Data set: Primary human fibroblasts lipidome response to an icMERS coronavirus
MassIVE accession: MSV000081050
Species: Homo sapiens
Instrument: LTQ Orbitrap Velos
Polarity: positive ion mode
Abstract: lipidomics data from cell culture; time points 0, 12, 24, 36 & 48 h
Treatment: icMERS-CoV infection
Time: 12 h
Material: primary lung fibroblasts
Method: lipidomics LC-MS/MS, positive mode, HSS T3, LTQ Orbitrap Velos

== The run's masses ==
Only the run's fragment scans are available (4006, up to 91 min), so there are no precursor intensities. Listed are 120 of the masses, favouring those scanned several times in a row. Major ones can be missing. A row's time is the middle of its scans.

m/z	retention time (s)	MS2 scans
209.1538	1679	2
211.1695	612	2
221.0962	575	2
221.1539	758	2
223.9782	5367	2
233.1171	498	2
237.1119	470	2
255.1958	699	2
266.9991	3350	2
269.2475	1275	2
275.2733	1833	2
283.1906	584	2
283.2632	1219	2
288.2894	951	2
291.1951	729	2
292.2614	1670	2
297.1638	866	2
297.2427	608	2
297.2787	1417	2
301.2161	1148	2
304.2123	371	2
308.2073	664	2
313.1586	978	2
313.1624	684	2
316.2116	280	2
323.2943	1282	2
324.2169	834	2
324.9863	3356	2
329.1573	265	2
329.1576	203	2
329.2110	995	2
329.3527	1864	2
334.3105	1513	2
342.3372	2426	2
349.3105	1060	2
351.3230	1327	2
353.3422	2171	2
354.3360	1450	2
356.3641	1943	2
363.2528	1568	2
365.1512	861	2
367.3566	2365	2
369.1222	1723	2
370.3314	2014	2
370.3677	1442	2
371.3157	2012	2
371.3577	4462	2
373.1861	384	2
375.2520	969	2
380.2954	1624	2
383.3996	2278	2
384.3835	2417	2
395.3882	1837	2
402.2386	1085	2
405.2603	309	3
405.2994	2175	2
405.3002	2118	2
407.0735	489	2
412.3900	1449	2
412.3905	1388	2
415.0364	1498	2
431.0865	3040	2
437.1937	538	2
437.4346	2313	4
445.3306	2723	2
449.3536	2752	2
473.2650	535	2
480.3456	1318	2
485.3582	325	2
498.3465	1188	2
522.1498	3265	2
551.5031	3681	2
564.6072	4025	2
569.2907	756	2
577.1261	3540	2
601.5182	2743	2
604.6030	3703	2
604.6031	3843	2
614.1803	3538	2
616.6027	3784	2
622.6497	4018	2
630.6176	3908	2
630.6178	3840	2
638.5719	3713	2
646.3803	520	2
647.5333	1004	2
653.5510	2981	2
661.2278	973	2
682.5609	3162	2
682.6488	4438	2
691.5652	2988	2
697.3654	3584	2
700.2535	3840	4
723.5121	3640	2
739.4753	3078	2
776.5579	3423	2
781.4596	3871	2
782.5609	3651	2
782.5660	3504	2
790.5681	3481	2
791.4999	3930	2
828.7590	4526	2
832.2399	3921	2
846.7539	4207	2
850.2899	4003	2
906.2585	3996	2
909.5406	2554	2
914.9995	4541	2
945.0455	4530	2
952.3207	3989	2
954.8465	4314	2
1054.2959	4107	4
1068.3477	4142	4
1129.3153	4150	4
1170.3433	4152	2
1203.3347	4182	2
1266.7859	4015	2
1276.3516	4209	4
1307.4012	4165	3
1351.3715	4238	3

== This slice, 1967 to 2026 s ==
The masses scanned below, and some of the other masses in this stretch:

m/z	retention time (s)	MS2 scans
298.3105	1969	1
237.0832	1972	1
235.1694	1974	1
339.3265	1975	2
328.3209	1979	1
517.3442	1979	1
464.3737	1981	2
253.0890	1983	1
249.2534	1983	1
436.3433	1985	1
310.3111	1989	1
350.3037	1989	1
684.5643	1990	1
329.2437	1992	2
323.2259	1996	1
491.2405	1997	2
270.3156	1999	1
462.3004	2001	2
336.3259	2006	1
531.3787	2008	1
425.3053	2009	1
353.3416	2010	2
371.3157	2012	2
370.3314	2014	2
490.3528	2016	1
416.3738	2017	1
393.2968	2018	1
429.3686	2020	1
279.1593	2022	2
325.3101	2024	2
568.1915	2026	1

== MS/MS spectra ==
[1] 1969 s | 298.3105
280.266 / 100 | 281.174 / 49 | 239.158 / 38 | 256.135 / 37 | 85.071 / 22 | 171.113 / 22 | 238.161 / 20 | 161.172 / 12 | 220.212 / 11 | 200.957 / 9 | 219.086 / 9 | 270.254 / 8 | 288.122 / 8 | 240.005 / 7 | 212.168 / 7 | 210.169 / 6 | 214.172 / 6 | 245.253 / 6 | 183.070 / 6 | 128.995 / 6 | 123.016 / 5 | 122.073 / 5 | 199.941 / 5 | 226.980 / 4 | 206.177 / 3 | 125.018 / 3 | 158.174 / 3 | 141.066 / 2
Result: Ion formula probably C19H40NO+. Much of the strong signal is not assigned to this ion.

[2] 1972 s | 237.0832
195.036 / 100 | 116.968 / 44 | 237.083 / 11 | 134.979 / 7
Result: Reads as inorganic or metal-containing ion.

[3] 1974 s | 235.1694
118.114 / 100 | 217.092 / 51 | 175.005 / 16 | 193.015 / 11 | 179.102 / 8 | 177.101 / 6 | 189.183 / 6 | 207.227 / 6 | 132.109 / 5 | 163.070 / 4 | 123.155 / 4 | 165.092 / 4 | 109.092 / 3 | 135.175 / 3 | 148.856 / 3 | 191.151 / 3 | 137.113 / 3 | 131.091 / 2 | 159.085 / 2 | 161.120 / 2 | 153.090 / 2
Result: Ion formula probably C15H23O2+. The call may need more than this one scan. Much of the strong signal is not assigned to this ion.

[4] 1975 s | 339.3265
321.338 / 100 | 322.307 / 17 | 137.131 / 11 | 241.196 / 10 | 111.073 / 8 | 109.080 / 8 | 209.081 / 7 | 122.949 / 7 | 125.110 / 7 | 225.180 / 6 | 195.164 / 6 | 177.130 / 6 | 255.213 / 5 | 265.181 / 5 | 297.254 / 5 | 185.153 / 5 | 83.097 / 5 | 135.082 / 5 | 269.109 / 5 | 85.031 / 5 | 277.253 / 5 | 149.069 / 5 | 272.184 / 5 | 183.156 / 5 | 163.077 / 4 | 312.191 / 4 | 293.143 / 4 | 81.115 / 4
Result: Ion formula C22H43O2+; adduct and structure open. This scan alone may not settle the call. Much of the strong signal is not assigned to this ion.

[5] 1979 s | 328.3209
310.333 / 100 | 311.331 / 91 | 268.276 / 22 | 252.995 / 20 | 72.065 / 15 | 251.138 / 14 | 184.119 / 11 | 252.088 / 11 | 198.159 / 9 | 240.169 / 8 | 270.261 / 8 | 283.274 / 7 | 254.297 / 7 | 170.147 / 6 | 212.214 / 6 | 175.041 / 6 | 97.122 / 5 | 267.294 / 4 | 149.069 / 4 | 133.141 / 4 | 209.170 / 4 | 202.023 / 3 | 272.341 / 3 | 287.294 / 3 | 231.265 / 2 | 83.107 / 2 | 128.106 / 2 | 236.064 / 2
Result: Ion formula probably C20H42NO2+.

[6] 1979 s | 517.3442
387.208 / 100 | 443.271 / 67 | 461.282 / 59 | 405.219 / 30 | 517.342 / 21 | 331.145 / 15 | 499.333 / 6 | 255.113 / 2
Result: Neutral losses: C4H8 to 461.282. Formula candidates: C33H45N2O3+ 0.10.

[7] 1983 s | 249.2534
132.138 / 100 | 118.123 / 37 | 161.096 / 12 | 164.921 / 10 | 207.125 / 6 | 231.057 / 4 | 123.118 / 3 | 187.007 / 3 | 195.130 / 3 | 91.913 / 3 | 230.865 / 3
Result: Fragments with one fitting formula: 132.138 C7H18NO+, 118.123 C6H16NO+.

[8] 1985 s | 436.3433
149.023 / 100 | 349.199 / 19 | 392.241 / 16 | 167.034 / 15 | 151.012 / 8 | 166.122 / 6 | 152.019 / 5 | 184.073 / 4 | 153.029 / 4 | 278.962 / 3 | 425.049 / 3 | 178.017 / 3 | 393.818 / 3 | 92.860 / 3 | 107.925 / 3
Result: Ion formula probably C26H46NO4+. This scan alone may not settle the call.
Assigned peaks:
167.034 = C8H7O4+
166.122 = C10H16NO+
149.023 = C8H5O3+
Possible structures for C26H42O4 [M+NH4]+ (probability):
Dinonyl phthalate, CCCCCCCCCOC(=O)c1ccccc1C(=O)OCCCCCCCCC: 0.08
2-octadecoxycarbonylbenzoic acid, CCCCCCCCCCCCCCCCCCOC(=O)c1ccccc1C(=O)O: 0.06
2-(16-methylheptadecan-7-yloxycarbonyl)benzoic acid, CCCCCCC(CCCCCCCCC(C)C)OC(=O)c1ccccc1C(=O)O: 0.04
2-(16-methylheptadecan-5-yloxycarbonyl)benzoic acid, CCCCC(CCCCCCCCCCC(C)C)OC(=O)c1ccccc1C(=O)O: 0.03
2-octadecan-5-yloxycarbonylbenzoic acid, CCCCCCCCCCCCCC(CCCC)OC(=O)c1ccccc1C(=O)O: 0.03
other: 0.76

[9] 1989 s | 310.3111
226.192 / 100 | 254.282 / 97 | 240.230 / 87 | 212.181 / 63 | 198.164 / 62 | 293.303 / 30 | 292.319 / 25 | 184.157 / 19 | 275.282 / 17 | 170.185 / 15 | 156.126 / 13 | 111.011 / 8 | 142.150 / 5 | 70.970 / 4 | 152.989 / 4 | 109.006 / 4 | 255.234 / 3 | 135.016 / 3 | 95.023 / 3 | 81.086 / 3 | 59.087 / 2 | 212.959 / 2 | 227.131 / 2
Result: Ion formula probably C20H40NO+. This scan alone may not settle the call. Much of the strong signal is not assigned to this ion.

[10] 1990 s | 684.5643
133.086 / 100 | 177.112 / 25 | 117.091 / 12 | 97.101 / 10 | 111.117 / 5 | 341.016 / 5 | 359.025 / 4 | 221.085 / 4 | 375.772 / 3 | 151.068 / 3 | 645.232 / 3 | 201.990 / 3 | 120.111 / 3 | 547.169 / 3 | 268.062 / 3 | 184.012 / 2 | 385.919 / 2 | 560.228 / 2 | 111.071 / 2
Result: [M+NH4]+ of C36H74O10; a weak lead is CCCCCCCCCCCCCCCCCCOCCOCCOCCOCCOCCOCCOCCOCCOCCO or something close to it. Likely class: Organooxygen compounds.
Assigned peaks:
117.091 = C6H13O2+
111.117 = C8H15+
97.101 = C7H13+

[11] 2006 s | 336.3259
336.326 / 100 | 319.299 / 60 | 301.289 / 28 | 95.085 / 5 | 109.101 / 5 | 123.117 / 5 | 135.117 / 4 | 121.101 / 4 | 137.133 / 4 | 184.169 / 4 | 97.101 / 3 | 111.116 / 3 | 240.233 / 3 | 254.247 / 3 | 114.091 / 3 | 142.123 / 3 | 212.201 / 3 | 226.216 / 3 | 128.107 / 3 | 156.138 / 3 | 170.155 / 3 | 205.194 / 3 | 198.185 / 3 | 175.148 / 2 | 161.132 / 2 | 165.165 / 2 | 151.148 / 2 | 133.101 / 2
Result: Ion formula C22H42NO+; adduct and structure open.
Assigned peaks:
336.326 = C22H42NO+ precursor
319.299 = C22H39O+ loss of NH3
301.289 = C22H37+ loss of H2O + NH3
254.247 = C16H32NO+ loss of C6H10
240.233 = C15H30NO+ loss of C7H12
226.216 = C14H28NO+
212.201 = C13H26NO+
205.194 = C15H25+
198.185 = C12H24NO+
184.169 = C11H22NO+
175.148 = C13H19+
170.155 = C10H20NO+
161.132 = C12H17+
156.138 = C9H18NO+
142.123 = C8H16NO+
137.133 = C10H17+
135.117 = C10H15+
128.107 = C7H14NO+
123.117 = C9H15+
121.101 = C9H13+
114.091 = C6H12NO+
111.116 = C8H15+
109.101 = C8H13+
97.101 = C7H13+
95.085 = C7H11+

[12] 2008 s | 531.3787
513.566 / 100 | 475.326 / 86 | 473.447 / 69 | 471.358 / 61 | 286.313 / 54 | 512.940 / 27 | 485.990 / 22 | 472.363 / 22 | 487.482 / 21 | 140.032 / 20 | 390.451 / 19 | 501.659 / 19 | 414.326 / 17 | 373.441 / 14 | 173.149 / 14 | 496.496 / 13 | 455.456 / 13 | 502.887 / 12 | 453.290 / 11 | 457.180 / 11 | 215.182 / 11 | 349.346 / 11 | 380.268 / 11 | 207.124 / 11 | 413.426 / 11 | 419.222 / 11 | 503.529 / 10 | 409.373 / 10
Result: Neutral losses: C2H4O2 to 471.358.

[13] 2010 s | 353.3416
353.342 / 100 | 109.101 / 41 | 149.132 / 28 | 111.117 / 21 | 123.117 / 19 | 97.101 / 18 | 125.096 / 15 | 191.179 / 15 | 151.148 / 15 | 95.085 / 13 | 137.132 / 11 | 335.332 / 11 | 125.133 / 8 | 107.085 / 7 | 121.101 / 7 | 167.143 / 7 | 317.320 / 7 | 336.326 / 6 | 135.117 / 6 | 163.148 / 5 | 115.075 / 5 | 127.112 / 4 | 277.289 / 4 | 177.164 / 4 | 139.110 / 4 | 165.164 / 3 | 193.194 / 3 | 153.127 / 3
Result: C23H45O2+; most likely C23H44O2 as [M+H]+. No structure assigned.
Assigned peaks:
353.342 = C23H45O2+ precursor
335.332 = C23H43O+ loss of H2O
317.320 = C23H41+ loss of 2 H2O
277.289 = C20H37+ loss of C3H8O2
193.194 = C14H25+
191.179 = C14H23+
177.164 = C13H21+
167.143 = C11H19O+
165.164 = C12H21+
163.148 = C12H19+
153.127 = C10H17O+
151.148 = C11H19+
149.132 = C11H17+
137.132 = C10H17+
135.117 = C10H15+
127.112 = C8H15O+
125.133 = C9H17+
125.096 = C8H13O+
123.117 = C9H15+
121.101 = C9H13+
115.075 = C6H11O2+
111.117 = C8H15+
109.101 = C8H13+
107.085 = C8H11+
97.101 = C7H13+
95.085 = C7H11+

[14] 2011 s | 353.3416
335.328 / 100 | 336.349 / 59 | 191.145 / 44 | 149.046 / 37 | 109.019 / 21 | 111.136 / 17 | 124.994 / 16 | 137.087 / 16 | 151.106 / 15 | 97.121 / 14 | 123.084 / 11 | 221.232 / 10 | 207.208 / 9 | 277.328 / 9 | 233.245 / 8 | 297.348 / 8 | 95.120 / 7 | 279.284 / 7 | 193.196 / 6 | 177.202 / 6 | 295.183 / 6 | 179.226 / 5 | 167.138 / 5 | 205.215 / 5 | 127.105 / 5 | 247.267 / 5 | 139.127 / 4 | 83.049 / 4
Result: Ion formula C23H45O2+; adduct and structure open. This scan alone may not settle the call. Much of the strong signal is not assigned to this ion.

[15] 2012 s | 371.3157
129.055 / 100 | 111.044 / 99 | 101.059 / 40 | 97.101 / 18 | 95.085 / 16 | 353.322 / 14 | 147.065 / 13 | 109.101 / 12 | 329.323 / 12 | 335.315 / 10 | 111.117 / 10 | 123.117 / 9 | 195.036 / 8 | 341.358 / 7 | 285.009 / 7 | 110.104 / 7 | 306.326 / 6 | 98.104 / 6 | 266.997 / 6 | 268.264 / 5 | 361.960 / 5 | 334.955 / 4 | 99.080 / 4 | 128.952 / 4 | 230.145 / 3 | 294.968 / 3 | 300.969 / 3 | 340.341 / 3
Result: C22H43O4+; most likely C22H42O4 as [M+H]+. No structure assigned. Likely class: Fatty Acyls.
Assigned peaks:
147.065 = C6H11O4+
129.055 = C6H9O3+
123.117 = C9H15+
111.117 = C8H15+
111.044 = C6H7O2+
109.101 = C8H13+
101.059 = C5H9O2+
99.080 = C6H11O+
97.101 = C7H13+
95.085 = C7H11+
Possible structures for C22H42O4 [M+H]+ (probability):
Di(2-ethylhexyl) adipate, CCCCC(CC)COC(=O)CCCCC(=O)OCC(CC)CCCC: 0.15
6-hexadecoxy-6-oxohexanoic acid, CCCCCCCCCCCCCCCCOC(=O)CCCCC(=O)O: 0.10
6-(2-hexyldecoxy)-6-oxohexanoic acid, CCCCCCCCC(CCCCCC)COC(=O)CCCCC(=O)O: 0.04
Dioctyl adipate, CCCCCCCCOC(=O)CCCCC(=O)OCCCCCCCC: 0.03
other: 0.68

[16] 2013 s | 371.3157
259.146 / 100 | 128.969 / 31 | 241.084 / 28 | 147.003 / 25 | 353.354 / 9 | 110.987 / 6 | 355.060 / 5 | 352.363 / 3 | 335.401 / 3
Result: Ion formula C22H43O4+; adduct and structure open. This scan alone may not settle the call. Much of the strong signal is not assigned to this ion.

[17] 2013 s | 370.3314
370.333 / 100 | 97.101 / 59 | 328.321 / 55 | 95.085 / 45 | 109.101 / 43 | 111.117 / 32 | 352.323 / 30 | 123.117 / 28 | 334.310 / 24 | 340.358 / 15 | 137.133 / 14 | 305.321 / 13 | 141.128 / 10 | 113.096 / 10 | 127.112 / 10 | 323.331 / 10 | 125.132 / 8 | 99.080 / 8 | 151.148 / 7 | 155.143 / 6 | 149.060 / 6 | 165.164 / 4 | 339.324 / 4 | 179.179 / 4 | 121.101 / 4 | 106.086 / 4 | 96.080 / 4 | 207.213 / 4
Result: C22H44NO3+; most likely C22H43NO3 as [M+H]+. No structure assigned.
Assigned peaks:
370.333 = C22H44NO3+ precursor
334.310 = C22H40NO+ loss of 2 H2O
328.321 = C20H42NO2+ loss of C2H2O
179.179 = C13H23+
165.164 = C12H21+
155.143 = C10H19O+
151.148 = C11H19+
141.128 = C9H17O+
137.133 = C10H17+
127.112 = C8H15O+
125.132 = C9H17+
123.117 = C9H15+
121.101 = C9H13+
113.096 = C7H13O+
111.117 = C8H15+
109.101 = C8H13+
106.086 = C4H12NO2+
99.080 = C6H11O+
97.101 = C7H13+
96.080 = C6H10N+
95.085 = C7H11+

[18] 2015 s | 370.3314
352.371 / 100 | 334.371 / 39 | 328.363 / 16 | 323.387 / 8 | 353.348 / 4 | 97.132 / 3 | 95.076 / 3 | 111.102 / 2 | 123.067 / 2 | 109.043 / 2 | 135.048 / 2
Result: Ion formula C22H44NO3+; adduct and structure open. This scan alone may not settle the call. Much of the strong signal is not assigned to this ion.

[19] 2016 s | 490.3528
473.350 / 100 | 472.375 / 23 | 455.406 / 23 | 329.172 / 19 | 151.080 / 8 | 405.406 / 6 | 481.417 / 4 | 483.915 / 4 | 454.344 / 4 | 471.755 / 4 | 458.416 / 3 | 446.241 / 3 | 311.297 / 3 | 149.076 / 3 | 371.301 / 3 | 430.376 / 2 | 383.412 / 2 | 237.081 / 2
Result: Ion formula probably C29H48NO5+.
Assigned peaks:
473.350 = C29H47NO4+•

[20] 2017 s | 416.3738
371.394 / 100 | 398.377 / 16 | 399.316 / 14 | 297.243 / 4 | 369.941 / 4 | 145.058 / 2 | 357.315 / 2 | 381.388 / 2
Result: Ion formula probably C24H50NO4+. Much of the strong signal is not assigned to this ion.

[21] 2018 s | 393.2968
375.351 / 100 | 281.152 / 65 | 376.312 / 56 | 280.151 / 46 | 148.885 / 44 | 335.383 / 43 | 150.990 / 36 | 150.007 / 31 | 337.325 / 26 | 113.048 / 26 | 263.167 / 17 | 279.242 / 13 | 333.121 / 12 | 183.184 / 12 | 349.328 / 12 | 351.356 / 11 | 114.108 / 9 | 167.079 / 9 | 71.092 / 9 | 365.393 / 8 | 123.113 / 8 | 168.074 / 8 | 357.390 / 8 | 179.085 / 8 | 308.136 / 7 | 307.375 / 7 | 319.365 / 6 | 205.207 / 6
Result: Ion formula probably C22H42NaO4+. Another ion of the same compound would help confirm this. Much of the strong signal is not assigned to this ion.

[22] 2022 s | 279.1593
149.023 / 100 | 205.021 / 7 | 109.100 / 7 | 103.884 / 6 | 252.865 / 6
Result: C16H23O4+; most likely C16H22O4 as [M+H]+. No structure assigned. Likely class: Benzene and substituted derivatives.
Assigned peaks:
149.023 = C8H5O3+
109.100 = C8H13+

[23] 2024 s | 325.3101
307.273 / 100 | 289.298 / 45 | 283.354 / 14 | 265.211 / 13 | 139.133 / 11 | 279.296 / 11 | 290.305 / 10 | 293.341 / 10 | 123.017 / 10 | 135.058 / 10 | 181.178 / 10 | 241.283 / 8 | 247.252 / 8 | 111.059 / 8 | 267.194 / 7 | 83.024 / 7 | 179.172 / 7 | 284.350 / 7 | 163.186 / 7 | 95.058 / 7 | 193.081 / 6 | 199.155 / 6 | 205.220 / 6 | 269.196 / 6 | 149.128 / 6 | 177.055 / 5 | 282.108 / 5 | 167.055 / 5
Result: Ion formula C21H41O2+; adduct and structure open. This scan alone may not settle the call. Much of the strong signal is not assigned to this ion.

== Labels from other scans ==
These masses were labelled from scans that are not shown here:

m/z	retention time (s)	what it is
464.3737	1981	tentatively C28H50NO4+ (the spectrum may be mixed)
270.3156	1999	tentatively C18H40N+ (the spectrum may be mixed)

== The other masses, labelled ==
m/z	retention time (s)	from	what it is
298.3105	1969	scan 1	tentatively C19H40NO+ (the spectrum may be mixed)
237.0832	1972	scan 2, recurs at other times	probably an inorganic or metal-containing ion (perhaps background, or a peak's tail)
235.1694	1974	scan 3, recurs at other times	tentatively C15H23O2+ (the spectrum may be mixed) (perhaps background, or a peak's tail)
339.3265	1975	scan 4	probably C22H43O2+ (the spectrum may be mixed)
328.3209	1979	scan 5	tentatively C20H42NO2+
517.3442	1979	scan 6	no label
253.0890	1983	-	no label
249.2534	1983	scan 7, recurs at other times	no label (perhaps background, or a peak's tail)
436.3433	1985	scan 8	tentatively C26H46NO4+
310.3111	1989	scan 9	tentatively C20H40NO+ (the spectrum may be mixed)
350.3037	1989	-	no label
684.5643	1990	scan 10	tentatively CCCCCCCCCCCCCCCCCCOCCOCCOCCOCCOCCOCCOCCOCCOCCO or an isomer, C36H74O10 [M+NH4]+, usually a lab contaminant
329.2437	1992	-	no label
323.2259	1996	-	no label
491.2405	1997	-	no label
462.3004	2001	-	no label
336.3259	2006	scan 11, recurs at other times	C22H42NO+ (perhaps background, or a peak's tail)
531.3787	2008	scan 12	no label
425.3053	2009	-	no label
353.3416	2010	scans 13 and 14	probably C23H44O2 [M+H]+
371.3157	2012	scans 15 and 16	probably C22H42O4 [M+H]+
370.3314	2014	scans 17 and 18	probably C22H43NO3 [M+H]+
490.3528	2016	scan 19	tentatively C29H48NO5+
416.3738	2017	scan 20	tentatively C24H50NO4+ (the spectrum may be mixed)
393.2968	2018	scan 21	tentatively C22H42NaO4+ (the spectrum may be mixed)
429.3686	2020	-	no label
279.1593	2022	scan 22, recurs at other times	probably C16H22O4 [M+H]+ (perhaps background, or a peak's tail)
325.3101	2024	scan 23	probably C21H41O2+ (the spectrum may be mixed)
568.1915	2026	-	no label